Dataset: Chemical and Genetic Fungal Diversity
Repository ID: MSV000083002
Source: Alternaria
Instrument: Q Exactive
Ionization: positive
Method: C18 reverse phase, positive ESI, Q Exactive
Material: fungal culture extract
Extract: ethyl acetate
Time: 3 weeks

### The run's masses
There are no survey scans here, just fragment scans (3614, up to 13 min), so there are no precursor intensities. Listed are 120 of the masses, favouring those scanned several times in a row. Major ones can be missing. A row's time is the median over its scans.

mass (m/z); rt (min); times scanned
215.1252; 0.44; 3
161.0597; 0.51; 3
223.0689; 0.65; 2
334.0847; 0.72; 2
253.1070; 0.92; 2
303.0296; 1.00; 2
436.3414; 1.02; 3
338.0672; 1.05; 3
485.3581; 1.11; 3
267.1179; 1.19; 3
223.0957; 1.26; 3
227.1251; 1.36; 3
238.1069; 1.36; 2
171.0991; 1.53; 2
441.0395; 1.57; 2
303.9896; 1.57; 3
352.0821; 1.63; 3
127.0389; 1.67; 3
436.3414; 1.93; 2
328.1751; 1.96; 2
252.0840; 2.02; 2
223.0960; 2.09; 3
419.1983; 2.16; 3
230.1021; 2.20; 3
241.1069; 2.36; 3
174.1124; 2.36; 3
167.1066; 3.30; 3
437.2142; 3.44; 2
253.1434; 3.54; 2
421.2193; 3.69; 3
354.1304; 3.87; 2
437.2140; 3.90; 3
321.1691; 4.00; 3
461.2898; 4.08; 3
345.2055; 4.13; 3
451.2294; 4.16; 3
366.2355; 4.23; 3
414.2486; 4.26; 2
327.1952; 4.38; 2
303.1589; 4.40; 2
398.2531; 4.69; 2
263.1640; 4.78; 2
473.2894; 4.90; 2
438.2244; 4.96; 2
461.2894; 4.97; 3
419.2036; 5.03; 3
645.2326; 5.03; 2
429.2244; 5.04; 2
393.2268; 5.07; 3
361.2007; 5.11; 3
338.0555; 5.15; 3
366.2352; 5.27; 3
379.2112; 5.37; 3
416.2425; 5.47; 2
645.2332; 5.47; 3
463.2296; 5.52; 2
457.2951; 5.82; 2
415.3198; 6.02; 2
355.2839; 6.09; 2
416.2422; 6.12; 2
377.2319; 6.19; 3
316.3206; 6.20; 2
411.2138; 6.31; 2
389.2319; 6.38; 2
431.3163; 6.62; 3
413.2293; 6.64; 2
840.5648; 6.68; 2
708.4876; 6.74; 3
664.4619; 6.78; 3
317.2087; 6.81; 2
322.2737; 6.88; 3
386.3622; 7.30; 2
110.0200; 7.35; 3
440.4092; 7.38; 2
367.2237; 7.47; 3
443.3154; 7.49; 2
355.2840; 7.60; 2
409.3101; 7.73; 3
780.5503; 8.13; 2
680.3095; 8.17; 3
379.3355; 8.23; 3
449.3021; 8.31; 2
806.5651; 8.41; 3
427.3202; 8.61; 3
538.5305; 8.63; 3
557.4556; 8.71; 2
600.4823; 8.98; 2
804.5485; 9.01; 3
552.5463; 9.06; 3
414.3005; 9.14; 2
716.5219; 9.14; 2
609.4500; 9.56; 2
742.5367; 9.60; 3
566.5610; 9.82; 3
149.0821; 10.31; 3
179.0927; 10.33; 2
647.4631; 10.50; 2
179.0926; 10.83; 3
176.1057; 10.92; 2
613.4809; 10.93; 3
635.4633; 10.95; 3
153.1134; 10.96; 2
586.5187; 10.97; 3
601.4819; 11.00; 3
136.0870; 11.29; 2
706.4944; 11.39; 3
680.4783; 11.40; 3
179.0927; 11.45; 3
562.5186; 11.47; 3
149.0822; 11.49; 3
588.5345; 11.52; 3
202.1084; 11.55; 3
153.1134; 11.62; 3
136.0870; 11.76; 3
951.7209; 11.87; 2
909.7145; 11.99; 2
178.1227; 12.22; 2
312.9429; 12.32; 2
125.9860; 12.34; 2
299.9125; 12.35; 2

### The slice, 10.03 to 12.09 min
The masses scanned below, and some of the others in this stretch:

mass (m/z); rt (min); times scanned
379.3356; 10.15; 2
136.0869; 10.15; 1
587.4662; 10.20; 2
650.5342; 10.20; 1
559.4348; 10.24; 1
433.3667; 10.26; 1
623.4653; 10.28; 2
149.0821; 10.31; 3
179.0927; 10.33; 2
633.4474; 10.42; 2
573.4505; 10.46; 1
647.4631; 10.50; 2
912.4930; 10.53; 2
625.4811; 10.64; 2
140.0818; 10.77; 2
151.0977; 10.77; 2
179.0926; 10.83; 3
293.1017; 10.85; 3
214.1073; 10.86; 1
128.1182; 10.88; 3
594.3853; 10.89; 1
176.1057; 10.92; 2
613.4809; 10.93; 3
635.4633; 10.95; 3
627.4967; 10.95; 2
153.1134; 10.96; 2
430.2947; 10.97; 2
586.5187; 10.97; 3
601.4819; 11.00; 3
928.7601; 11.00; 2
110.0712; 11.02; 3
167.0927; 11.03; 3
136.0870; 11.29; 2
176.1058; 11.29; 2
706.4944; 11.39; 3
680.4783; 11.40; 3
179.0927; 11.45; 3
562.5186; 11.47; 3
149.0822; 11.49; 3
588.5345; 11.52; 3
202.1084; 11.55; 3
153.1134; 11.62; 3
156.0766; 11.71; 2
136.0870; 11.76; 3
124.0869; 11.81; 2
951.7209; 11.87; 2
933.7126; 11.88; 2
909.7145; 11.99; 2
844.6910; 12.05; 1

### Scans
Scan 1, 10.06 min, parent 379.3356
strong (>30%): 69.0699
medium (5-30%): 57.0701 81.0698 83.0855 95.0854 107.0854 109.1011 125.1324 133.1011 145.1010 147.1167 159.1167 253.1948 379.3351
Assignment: Composition C28H43+; not identified further. Confidence 1.00. Likely class: Steroids and steroid derivatives.
Candidates, with the chance of each: Ergosterol, CC(C)C(C)C=CC(C)C1CCC2C3=CC=C4CC(O)CCC4(C)C3CCC21C as [M+H-H2O]+, p=0.26; CC(C)C(C)C=CC(C)C1CCC2C3C(O)C=C4CC(O)CCC4(C)C3CCC12C as [M+H-2H2O]+, p=0.08; CC1=C(C=CC2=CCCC3(C)C2CCC3C(C)C=CC(C)C(C)C)CC(O)CC1 as [M+H-H2O]+, p=0.04; ergosta-7,22-diene-3beta,6beta-diol, CC(C)C(C)C=CC(C)C1CCC2C3=CC(O)C4CC(O)CCC4(C)C3CCC21C as [M+H-2H2O]+, p=0.03; other, p=0.59

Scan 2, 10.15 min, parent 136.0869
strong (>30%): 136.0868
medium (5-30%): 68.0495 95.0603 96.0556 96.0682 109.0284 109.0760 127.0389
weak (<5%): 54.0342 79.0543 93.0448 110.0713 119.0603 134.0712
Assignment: Composition C7H10N3+; not identified further. Confidence 1.00.

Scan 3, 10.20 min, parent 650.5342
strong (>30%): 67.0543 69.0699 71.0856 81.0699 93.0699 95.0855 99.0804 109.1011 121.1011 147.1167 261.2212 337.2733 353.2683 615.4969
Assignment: Composition C39H72NO6+; not identified further. Confidence 0.97. Likely class: Glycerolipids.

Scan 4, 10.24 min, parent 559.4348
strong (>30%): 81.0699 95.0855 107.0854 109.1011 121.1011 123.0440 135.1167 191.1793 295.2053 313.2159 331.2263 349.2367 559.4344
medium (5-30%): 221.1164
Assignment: Composition C35H59O5+; not identified further. Confidence 0.99.

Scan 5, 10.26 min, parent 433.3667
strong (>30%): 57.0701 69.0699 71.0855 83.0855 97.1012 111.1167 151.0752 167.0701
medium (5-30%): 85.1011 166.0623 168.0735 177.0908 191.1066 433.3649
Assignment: C28H49O3+; most likely C28H48O3 as [M+H]+. No structure assigned. Confidence 0.75. Likely class: Prenol lipids.

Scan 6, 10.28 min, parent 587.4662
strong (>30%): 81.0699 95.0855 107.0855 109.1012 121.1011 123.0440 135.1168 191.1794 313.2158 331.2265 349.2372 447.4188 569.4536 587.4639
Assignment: Composition C37H63O5+; not identified further. Confidence 0.99. Likely class: Prenol lipids.

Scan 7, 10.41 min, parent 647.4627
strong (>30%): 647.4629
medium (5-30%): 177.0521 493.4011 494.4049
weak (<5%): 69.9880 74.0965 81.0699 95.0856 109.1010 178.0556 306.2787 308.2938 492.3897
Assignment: Low-mass fragments fit 81.0699 C6H9+, 74.0965 C4H12N+.

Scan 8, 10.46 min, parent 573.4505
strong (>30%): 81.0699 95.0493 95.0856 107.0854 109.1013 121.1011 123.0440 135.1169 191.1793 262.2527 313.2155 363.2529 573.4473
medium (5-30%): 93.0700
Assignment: Low-mass fragments fit 135.1169 C10H15+, 123.0440 C7H7O2+, 109.1013 C8H13+, 95.0856 C7H11+, 81.0699 C6H9+.

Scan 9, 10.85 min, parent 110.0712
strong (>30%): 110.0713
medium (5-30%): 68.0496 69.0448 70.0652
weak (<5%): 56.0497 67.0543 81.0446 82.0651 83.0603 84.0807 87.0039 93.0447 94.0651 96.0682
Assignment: Composition C5H8N3+; not identified further. Confidence 1.00.

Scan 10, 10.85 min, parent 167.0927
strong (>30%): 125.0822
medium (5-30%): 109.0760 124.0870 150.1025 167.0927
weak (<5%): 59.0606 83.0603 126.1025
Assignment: C7H11N4O+; most likely C7H10N4O as [M+H]+. No structure assigned. Confidence 0.94. Likely class: Organonitrogen compounds.
Candidates for C7H10N4O [M+H]+, with the chance of each: CC(=O)Nc1nc(C)nc(C)n1 (in silico), p=0.06; CC(=O)Nc1nnc(C)c(C)n1 (in silico), p=0.05; N-[6-(methylamino)pyrimidin-4-yl]acetamide, CNc1cc(NC(C)=O)ncn1, p=0.04; other, p=0.85

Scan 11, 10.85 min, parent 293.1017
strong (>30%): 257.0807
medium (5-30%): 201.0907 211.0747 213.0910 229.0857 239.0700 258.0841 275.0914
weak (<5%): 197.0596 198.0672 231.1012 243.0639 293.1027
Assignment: Altenuene, C15H16O6, [M+H]+, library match (level 2). SMILES COc1cc(O)c2c(c1)C1=CC(O)C(O)CC1(C)OC2=O. Class: Organoheterocyclic compounds / Benzopyrans.

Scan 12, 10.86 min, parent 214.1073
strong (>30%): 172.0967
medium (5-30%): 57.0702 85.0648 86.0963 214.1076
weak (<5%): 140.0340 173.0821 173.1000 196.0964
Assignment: Composition C10H16NO4+; not identified further. Confidence 1.00.

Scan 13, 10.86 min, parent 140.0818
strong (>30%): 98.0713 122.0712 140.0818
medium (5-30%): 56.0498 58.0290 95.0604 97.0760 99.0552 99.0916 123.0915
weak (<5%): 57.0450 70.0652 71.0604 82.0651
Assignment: Composition C6H10N3O+; not identified further. Confidence 0.99.

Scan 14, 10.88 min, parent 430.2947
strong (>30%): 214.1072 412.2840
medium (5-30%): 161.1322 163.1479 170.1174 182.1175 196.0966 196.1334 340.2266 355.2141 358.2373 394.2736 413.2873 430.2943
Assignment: C26H39NO4, [M+H]+, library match (level 2). SMILES CCC(C)c1c(O)c(C(=O)C2C3C(C)CC(C)CC3C=CC2C2(C)OC2C)c(O)n1C

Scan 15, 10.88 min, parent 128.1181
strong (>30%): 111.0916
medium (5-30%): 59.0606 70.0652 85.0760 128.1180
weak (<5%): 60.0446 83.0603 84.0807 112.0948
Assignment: Composition C6H14N3+; not identified further. Confidence 1.00.
Candidates for C6H13N3 [M+H]+, with the chance of each: 2-(2-methyl-4,5-dihydroimidazol-1-yl)ethanamine, CC1=NCCN1CCN, p=0.10; other, p=0.90

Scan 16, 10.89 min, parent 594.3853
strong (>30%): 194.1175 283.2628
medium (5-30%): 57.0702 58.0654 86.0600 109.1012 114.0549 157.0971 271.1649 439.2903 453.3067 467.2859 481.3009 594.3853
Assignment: C30H52N5O7+; most likely C30H51N5O7 as [M+H]+. No structure assigned. Confidence 0.95. Likely class: Peptidomimetics.

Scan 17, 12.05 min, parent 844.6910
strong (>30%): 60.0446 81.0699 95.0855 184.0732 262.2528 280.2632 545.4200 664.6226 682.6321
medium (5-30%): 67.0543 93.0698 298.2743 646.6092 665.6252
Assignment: Low-mass fragments fit 95.0855 C7H11+, 93.0698 C7H9+, 81.0699 C6H9+, 67.0543 C5H7+, 60.0446 C2H6NO+.

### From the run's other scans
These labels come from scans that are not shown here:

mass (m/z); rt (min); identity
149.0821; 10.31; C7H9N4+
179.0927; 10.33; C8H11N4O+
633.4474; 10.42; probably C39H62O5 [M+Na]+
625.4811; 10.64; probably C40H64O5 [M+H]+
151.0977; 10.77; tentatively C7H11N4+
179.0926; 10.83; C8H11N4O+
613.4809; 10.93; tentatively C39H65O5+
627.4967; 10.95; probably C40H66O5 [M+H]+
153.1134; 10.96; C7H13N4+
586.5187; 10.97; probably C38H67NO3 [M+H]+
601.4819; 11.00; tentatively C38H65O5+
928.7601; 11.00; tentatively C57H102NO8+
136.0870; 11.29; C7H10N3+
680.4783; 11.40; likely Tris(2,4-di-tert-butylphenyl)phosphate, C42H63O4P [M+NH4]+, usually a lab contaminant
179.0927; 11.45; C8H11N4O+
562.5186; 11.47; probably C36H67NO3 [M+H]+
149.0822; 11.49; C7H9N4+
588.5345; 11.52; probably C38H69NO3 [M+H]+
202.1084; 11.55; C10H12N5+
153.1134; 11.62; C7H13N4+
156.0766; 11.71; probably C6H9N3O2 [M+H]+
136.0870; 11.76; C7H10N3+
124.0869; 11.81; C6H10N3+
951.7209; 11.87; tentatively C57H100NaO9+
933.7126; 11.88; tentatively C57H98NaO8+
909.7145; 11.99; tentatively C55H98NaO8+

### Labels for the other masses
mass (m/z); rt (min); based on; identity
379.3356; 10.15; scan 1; C28H43+
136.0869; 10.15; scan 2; C7H10N3+
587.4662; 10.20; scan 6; C37H63O5+
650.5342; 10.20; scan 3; C39H72NO6+
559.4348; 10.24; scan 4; C35H59O5+
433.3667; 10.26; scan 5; probably C28H48O3 [M+H]+
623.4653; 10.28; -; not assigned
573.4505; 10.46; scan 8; not assigned
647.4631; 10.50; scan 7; not assigned
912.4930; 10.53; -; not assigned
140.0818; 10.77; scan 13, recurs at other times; C6H10N3O+ (perhaps background, or a peak's tail)
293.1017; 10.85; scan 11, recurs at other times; putatively Altenuene, C15H16O6 [M+H]+ (perhaps background, or a peak's tail)
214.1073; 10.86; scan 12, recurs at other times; C10H16NO4+ (perhaps background, or a peak's tail)
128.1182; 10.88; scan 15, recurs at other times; C6H14N3+ (perhaps background, or a peak's tail)
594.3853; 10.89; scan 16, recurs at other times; probably C30H51N5O7 [M+H]+ (perhaps background, or a peak's tail)
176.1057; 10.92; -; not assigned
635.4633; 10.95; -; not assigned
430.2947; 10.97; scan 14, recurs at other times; putatively CCC(C)c1c(O)c(C(=O)C2C3C(C)CC(C)CC3C=CC2C2(C)OC2C)c(O)n1C, C26H39NO4 [M+H]+ (perhaps background, or a peak's tail)
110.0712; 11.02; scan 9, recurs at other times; C5H8N3+ (perhaps background, or a peak's tail)
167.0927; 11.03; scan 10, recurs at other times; probably C7H10N4O [M+H]+ (perhaps background, or a peak's tail)
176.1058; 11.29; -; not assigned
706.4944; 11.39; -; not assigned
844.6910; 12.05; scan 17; not assigned